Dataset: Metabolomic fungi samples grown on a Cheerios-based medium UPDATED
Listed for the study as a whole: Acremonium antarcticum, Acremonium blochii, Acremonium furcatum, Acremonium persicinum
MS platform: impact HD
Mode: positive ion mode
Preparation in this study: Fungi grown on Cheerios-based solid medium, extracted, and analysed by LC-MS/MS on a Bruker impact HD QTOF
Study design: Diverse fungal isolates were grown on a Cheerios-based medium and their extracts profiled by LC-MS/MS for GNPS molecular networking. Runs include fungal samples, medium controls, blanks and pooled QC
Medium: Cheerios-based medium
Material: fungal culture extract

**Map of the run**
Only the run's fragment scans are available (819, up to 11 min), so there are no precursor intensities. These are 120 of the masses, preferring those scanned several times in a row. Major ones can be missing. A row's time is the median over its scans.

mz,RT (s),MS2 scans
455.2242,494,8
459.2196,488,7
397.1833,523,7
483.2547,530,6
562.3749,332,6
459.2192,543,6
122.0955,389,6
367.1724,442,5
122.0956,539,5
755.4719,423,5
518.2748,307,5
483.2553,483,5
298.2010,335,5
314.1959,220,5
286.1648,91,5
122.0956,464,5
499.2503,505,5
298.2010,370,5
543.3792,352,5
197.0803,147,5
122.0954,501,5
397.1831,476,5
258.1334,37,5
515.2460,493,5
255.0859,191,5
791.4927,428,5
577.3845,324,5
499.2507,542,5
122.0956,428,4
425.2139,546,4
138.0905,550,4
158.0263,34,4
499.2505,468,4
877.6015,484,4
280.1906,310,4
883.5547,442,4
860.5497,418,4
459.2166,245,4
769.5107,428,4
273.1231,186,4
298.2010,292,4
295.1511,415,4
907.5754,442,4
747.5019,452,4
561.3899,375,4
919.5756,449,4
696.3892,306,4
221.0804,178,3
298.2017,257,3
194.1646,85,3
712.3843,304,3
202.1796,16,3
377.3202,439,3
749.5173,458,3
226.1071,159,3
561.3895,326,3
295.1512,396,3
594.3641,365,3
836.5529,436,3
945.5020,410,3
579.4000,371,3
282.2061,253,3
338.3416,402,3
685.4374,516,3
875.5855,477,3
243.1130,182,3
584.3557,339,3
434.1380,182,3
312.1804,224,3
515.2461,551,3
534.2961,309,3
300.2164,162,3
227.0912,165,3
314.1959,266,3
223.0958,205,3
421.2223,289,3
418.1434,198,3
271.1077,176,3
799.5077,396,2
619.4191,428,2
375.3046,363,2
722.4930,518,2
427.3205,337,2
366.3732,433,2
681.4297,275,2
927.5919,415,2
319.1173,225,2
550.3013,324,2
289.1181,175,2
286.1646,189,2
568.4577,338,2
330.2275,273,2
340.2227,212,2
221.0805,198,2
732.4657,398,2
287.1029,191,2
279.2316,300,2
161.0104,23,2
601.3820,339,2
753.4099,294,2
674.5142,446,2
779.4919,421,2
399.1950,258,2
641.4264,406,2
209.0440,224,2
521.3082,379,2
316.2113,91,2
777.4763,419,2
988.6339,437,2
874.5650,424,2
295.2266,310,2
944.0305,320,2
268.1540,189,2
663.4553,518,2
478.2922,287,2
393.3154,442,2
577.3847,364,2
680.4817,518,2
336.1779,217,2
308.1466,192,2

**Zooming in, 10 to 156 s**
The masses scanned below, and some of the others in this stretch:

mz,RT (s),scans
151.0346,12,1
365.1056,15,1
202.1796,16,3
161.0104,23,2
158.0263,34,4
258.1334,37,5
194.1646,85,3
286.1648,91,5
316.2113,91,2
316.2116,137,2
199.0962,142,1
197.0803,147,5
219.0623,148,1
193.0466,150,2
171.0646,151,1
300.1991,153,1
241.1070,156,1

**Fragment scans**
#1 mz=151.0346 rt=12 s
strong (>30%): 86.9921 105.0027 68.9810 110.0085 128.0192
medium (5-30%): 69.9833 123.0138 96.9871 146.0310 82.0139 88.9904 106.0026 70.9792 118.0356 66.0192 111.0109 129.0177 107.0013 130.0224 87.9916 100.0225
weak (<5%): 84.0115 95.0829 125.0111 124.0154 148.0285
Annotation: Reads as magnesium adduct ion (MgC5H7N2O2+).

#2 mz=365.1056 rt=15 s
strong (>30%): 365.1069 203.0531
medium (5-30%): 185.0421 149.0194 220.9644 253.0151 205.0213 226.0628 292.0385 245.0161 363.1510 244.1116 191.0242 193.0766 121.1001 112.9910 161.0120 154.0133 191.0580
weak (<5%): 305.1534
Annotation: Neutral losses: C6H10O5 to 203.0531, C6H12O6 to 185.0421. Fragments with one fitting formula: 154.0133 C6H4NO4+, 121.1001 C9H13+.

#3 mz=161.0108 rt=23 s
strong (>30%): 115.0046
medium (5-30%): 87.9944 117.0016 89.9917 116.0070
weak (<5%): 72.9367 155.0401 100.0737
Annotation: Tentative composition C6H6KN2O+. This ion alone may not settle the call.

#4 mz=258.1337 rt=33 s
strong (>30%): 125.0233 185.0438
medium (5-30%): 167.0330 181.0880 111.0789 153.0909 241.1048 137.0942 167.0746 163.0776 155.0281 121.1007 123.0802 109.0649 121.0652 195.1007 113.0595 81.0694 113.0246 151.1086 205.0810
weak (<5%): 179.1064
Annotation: Likely formula C12H16O5 ([M+NH4]+, ion C12H20NO5+).
Structure candidates for C12H16O5 [M+NH4]+, most likely first:
13% Irpexin K, CCCCOC(=O)CCc1ccc(C(=O)O)o1
87% something else
Peak formulas, by exact mass:
m/z 81.0694 C6H9+ loss of C6H11NO5
m/z 109.0649 C7H9O+ loss of C5H11NO4
m/z 111.0789 C7H11O+ loss of C5H9NO4
m/z 113.0595 C6H9O2+ loss of C6H11NO3
m/z 121.1007 C9H13+ loss of C3H7NO5
m/z 125.0233 C6H5O3+ loss of C6H15NO2
m/z 153.0909 C9H13O2+ loss of C3H7NO3
m/z 179.1064 C11H15O2+ loss of CH5NO3
m/z 185.0438 C8H9O5+ loss of C4H11N
m/z 195.1007 C11H15O3+ loss of CH5NO2
m/z 241.1048 C12H17O5+ loss of NH3

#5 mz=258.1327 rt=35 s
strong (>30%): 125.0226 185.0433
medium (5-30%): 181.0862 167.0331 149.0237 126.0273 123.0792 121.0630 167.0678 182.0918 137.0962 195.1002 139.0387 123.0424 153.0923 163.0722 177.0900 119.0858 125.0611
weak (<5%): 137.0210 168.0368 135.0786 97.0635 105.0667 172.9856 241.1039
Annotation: Likely formula C12H16O5 ([M+NH4]+, ion C12H20NO5+).
Structure candidates for C12H16O5 [M+NH4]+, most likely first:
13% Irpexin K, CCCCOC(=O)CCc1ccc(C(=O)O)o1
87% something else
Peak formulas, by exact mass:
m/z 97.0635 C6H9O+ loss of C6H11NO4
m/z 119.0858 C9H11+ loss of C3H9NO5
m/z 125.0226 C6H5O3+ loss of C6H15NO2
m/z 137.0962 C9H13O+ loss of C3H7NO4
m/z 139.0387 C7H7O3+ loss of C5H13NO2
m/z 177.0900 C11H13O2+
m/z 185.0433 C8H9O5+ loss of C4H11N
m/z 195.1002 C11H15O3+ loss of CH5NO2

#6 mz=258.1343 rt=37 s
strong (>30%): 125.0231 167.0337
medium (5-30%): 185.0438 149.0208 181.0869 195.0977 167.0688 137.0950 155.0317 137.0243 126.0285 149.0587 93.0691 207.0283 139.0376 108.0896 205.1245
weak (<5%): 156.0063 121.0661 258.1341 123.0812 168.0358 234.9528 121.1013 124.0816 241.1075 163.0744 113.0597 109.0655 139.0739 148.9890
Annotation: Likely formula C12H16O5 ([M+NH4]+, ion C12H20NO5+).
Structure candidates for C12H16O5 [M+NH4]+, most likely first:
13% Irpexin K, CCCCOC(=O)CCc1ccc(C(=O)O)o1
87% something else
Peak formulas, by exact mass:
m/z 93.0691 C7H9+ loss of C5H11NO5
m/z 113.0597 C6H9O2+ loss of C6H11NO3
m/z 121.1013 C9H13+ loss of C3H7NO5
m/z 125.0231 C6H5O3+ loss of C6H15NO2
m/z 137.0950 C9H13O+ loss of C3H7NO4
m/z 139.0376 C7H7O3+ loss of C5H13NO2
m/z 149.0587 C9H9O2+
m/z 163.0744 C10H11O2+
m/z 167.0688 C9H11O3+ loss of C3H9NO2
m/z 185.0438 C8H9O5+ loss of C4H11N
m/z 258.1341 C12H20NO5+ (precursor)

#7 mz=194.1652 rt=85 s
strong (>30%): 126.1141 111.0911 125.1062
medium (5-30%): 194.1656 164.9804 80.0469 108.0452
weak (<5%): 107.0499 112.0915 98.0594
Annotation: Composition C11H20N3+; not identified further.
Peak formulas, by exact mass:
m/z 111.0911 C6H11N2+ loss of C5H9N
m/z 125.1062 C7H13N2+ loss of C4H7N
m/z 194.1656 C11H20N3+ (precursor)

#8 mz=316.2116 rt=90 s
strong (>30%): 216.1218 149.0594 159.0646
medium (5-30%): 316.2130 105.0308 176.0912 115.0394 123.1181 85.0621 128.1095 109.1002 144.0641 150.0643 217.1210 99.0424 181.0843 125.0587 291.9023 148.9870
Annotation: Tentatively COC(=O)CCC(=O)OCCN1C(C)(C)CC(O)CC1(C)C or a related isomer (C16H29NO5, [M+H]+).
Structure candidates for C16H29NO5 [M+H]+, most likely first:
41% COC(=O)CCC(=O)OCCN1C(C)(C)CC(O)CC1(C)C
7% C=C(CC(=O)OC)OOCCN1C(C)(C)CC(O)CC1(C)C
5% COC(=O)CCC(=O)OCCN1C(C)(C)CCC(O)C1(C)C
47% something else
Peak formulas, by exact mass:
m/z 109.1002 C8H13+
m/z 115.0394 C5H7O3+
m/z 125.0587 C7H9O2+ loss of C9H21NO3
m/z 144.0641 C6H10NO3+ loss of C10H20O2
m/z 149.0594 C9H9O2+
m/z 159.0646 C7H11O4+ loss of C9H19NO
m/z 176.0912 C7H14NO4+ loss of C9H16O
m/z 216.1218 C10H18NO4+ loss of C6H12O
m/z 217.1210 C14H17O2+
m/z 316.2130 C16H30NO5+ (precursor)

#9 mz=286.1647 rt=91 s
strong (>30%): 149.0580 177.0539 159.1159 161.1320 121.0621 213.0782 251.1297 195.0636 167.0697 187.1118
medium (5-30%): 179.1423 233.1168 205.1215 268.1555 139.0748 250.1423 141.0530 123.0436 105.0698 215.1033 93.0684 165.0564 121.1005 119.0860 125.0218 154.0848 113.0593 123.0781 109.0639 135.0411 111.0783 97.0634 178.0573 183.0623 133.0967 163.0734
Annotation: Neutral losses: 2 H2O to 250.1423. Fragments with one fitting formula: 133.0967 C5H13N2O2+, 121.1005 C9H13+, 113.0593 C6H9O2+, 105.0698 C8H9+.

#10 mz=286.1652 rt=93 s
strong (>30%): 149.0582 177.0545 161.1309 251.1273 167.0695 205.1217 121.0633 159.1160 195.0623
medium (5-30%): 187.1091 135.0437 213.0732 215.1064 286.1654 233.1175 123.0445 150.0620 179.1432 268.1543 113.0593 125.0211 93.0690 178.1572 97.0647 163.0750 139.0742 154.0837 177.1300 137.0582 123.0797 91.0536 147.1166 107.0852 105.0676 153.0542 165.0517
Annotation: Tentative composition C14H24NO5+.
Peak formulas, by exact mass:
m/z 91.0536 C7H7+ loss of C7H17NO5
m/z 93.0690 C7H9+ loss of C7H15NO5
m/z 97.0647 C6H9O+ loss of C8H15NO4
m/z 107.0852 C8H11+ loss of C6H13NO5
m/z 113.0593 C6H9O2+ loss of C8H15NO3
m/z 121.0633 C8H9O+ loss of C6H15NO4
m/z 135.0437 C8H7O2+
m/z 137.0582 C8H9O2+ loss of C6H15NO3
m/z 139.0742 C8H11O2+ loss of C6H13NO3
m/z 147.1166 C11H15+ loss of C3H9NO5
m/z 149.0582 C9H9O2+
m/z 153.0542 C8H9O3+ loss of C6H15NO2
m/z 159.1160 C12H15+
m/z 161.1309 C12H17+ loss of C2H7NO5
m/z 167.0695 C9H11O3+ loss of C5H13NO2
m/z 178.1572 C12H20N+ loss of C2H4O5
m/z 205.1217 C13H17O2+
m/z 215.1064 C14H15O2+
m/z 251.1273 C14H19O4+ loss of H2O + NH3
m/z 268.1543 C14H22NO4+ loss of H2O
m/z 286.1654 C14H24NO5+ (precursor)

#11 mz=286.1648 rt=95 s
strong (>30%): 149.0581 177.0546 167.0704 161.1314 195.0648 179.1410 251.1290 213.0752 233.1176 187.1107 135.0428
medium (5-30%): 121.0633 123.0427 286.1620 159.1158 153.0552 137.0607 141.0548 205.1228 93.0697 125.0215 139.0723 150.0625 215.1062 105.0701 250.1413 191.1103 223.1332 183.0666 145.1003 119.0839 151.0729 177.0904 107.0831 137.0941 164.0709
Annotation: Fragments with one fitting formula: 105.0701 C8H9+, 93.0697 C7H9+.

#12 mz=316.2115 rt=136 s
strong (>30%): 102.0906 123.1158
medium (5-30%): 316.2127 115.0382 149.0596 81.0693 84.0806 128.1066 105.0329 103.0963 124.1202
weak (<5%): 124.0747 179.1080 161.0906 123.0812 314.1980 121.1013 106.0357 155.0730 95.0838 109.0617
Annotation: Likely formula C16H29NO5 ([M+H]+, ion C16H30NO5+).
Structure candidates for C16H29NO5 [M+H]+, most likely first:
11% COC(=O)CCC(=O)OCCN1C(C)(C)CC(O)CC1(C)C
3% CC1(C)CC(OC(=O)CCCC(=O)O)CC(C)(C)N1CCO (in silico)
3% COC(=O)CCC(=O)OC1CC(C)(C)N(CCO)C(C)(C)C1 (in silico)
83% something else
Peak formulas, by exact mass:
m/z 81.0693 C6H9+
m/z 84.0806 C5H10N+
m/z 102.0906 C5H12NO+
m/z 105.0329 C7H5O+
m/z 115.0382 C5H7O3+
m/z 123.1158 C9H15+ loss of C7H15NO5
m/z 128.1066 C7H14NO+ loss of C9H16O4
m/z 149.0596 C9H9O2+
m/z 316.2127 C16H30NO5+ (precursor)

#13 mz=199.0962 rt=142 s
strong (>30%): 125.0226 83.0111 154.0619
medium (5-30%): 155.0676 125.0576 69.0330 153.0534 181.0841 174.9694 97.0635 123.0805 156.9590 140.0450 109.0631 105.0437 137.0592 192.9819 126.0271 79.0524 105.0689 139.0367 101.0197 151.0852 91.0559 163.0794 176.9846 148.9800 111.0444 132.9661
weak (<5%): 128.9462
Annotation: Tentative composition C10H15O4+. This ion alone may not settle the call.
Peak formulas, by exact mass:
m/z 69.0330 C4H5O+ loss of C6H10O3
m/z 97.0635 C6H9O+ loss of C4H6O3
m/z 105.0689 C8H9+ loss of C2H6O4
m/z 111.0444 C6H7O2+ loss of C4H8O2
m/z 125.0226 C6H5O3+ loss of C4H10O
m/z 137.0592 C8H9O2+ loss of C2H6O2
m/z 153.0534 C8H9O3+ loss of C2H6O
m/z 154.0619 C8H10O3+•
m/z 181.0841 C10H13O3+ loss of H2O

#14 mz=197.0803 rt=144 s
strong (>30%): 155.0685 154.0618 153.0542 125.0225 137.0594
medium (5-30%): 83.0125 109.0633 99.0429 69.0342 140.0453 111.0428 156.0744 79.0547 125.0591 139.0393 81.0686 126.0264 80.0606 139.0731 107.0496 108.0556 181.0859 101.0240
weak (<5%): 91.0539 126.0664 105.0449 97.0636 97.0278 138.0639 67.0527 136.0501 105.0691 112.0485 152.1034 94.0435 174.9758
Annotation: Likely formula C10H12O4 ([M+H]+, ion C10H13O4+).
Structure candidates for C10H12O4 [M+H]+, most likely first:
12% CC(=O)C(C)c1cc(O)c(C)c(=O)o1 (in silico)
88% something else
Peak formulas, by exact mass:
m/z 79.0547 C6H7+ loss of C4H6O4
m/z 81.0686 C6H9+ loss of C4H4O4
m/z 83.0125 C4H3O2+ loss of C6H10O2
m/z 91.0539 C7H7+ loss of C3H6O4
m/z 97.0278 C5H5O2+ loss of C5H8O2
m/z 97.0636 C6H9O+ loss of C4H4O3
m/z 99.0429 C5H7O2+ loss of C5H6O2
m/z 107.0496 C7H7O+ loss of C3H6O3
m/z 109.0633 C7H9O+ loss of C3H4O3
m/z 111.0428 C6H7O2+ loss of C4H6O2
m/z 125.0225 C6H5O3+ loss of C4H8O
m/z 125.0591 C7H9O2+ loss of C3H4O2
m/z 137.0594 C8H9O2+ loss of C2H4O2
m/z 139.0393 C7H7O3+ loss of C3H6O
m/z 140.0453 C7H8O3+•
m/z 153.0542 C8H9O3+ loss of C2H4O
m/z 154.0618 C8H10O3+•

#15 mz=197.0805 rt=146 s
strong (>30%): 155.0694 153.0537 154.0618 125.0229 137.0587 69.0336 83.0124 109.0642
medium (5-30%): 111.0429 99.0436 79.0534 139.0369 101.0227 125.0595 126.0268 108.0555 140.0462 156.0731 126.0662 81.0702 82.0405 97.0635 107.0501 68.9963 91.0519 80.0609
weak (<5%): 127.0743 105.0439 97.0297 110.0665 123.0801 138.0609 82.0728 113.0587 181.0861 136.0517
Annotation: Likely formula C10H12O4 ([M+H]+, ion C10H13O4+).
Structure candidates for C10H12O4 [M+H]+, most likely first:
12% CC(=O)C(C)c1cc(O)c(C)c(=O)o1 (in silico)
88% something else
Peak formulas, by exact mass:
m/z 68.9963 C3HO2+ loss of C7H12O2
m/z 69.0336 C4H5O+ loss of C6H8O3
m/z 79.0534 C6H7+ loss of C4H6O4
m/z 81.0702 C6H9+ loss of C4H4O4
m/z 83.0124 C4H3O2+ loss of C6H10O2
m/z 97.0635 C6H9O+ loss of C4H4O3
m/z 99.0436 C5H7O2+ loss of C5H6O2
m/z 101.0227 C4H5O3+ loss of C6H8O
m/z 109.0642 C7H9O+ loss of C3H4O3
m/z 111.0429 C6H7O2+ loss of C4H6O2
m/z 125.0229 C6H5O3+ loss of C4H8O
m/z 125.0595 C7H9O2+ loss of C3H4O2
m/z 127.0743 C7H11O2+ loss of C3H2O2
m/z 137.0587 C8H9O2+ loss of C2H4O2
m/z 153.0537 C8H9O3+ loss of C2H4O
m/z 154.0618 C8H10O3+•
m/z 155.0694 C8H11O3+ loss of C2H2O

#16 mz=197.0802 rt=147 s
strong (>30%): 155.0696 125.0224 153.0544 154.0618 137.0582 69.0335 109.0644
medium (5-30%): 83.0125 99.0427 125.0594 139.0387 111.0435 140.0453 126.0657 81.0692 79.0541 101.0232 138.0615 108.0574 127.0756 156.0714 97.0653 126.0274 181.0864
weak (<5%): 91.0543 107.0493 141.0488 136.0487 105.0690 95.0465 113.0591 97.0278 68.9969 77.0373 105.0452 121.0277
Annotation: Likely formula C10H12O4 ([M+H]+, ion C10H13O4+). Class: Pyrans.
Structure candidates for C10H12O4 [M+H]+, most likely first:
12% CC(=O)C(C)c1cc(O)c(C)c(=O)o1 (in silico)
88% something else
Peak formulas, by exact mass:
m/z 69.0335 C4H5O+ loss of C6H8O3
m/z 79.0541 C6H7+ loss of C4H6O4
m/z 81.0692 C6H9+ loss of C4H4O4
m/z 83.0125 C4H3O2+ loss of C6H10O2
m/z 91.0543 C7H7+ loss of C3H6O4
m/z 97.0653 C6H9O+ loss of C4H4O3
m/z 99.0427 C5H7O2+ loss of C5H6O2
m/z 101.0232 C4H5O3+ loss of C6H8O
m/z 107.0493 C7H7O+ loss of C3H6O3
m/z 109.0644 C7H9O+ loss of C3H4O3
m/z 111.0435 C6H7O2+ loss of C4H6O2
m/z 125.0224 C6H5O3+ loss of C4H8O
m/z 125.0594 C7H9O2+ loss of C3H4O2
m/z 127.0756 C7H11O2+ loss of C3H2O2
m/z 137.0582 C8H9O2+ loss of C2H4O2
m/z 139.0387 C7H7O3+ loss of C3H6O
m/z 140.0453 C7H8O3+•
m/z 153.0544 C8H9O3+ loss of C2H4O
m/z 154.0618 C8H10O3+•
m/z 155.0696 C8H11O3+ loss of C2H2O

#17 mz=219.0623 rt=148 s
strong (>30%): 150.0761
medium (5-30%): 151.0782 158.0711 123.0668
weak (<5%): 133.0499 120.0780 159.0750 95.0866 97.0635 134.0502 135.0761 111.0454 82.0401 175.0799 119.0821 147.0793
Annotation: Comes out with scan 14, and together they fit one molecule, C10H12O4, as [M+H]+ there and [M+Na]+ here. That would make the ion C10H12NaO4+.

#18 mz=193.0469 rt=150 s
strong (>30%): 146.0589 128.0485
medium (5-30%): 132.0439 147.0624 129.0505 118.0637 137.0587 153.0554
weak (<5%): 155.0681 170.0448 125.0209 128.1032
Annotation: Composition C8H10NaO4+; not identified further. This ion alone may not settle the call. Much of the strong signal is not assigned to this ion.

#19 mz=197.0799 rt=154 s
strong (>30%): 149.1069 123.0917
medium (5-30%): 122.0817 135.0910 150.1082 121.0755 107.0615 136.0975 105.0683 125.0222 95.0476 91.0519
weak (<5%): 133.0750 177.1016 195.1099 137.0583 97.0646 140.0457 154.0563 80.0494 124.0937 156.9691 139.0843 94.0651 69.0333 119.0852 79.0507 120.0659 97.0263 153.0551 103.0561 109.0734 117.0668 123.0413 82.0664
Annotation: Tentative composition C10H13O4+. This scan alone may not settle the call. Much of the strong signal is not assigned to this ion.

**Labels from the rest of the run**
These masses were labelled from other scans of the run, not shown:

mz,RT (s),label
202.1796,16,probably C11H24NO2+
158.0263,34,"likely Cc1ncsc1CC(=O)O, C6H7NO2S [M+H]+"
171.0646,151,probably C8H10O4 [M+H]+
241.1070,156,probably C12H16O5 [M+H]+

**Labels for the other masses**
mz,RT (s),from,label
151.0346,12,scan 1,probably a magnesium adduct ion
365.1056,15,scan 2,unknown
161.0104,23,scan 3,tentatively C6H6KN2O+
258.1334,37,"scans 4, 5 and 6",probably C12H16O5 [M+NH4]+
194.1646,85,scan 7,C11H20N3+
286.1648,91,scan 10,tentatively C14H24NO5+
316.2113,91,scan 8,"tentatively COC(=O)CCC(=O)OCCN1C(C)(C)CC(O)CC1(C)C or an isomer, C16H29NO5 [M+H]+, usually a lab contaminant"
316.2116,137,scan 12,probably C16H29NO5 [M+H]+
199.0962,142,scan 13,tentatively C10H15O4+
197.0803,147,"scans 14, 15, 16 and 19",probably C10H12O4 [M+H]+
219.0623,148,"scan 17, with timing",probably [M+Na]+ of the molecule that gives 197.0803 (C10H12O4)
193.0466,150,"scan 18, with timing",probably [M+Na]+ of the molecule that gives 171.0646 (C8H10O4)
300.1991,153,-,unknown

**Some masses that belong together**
- At 147 s, 2 masses probably come from one molecule, C10H12O4: 197.0803 [M+H]+ and 219.0623 [M+Na]+.
- At 151 s, 2 masses probably come from one molecule, C8H10O4: 171.0646 [M+H]+ and 193.0466 [M+Na]+.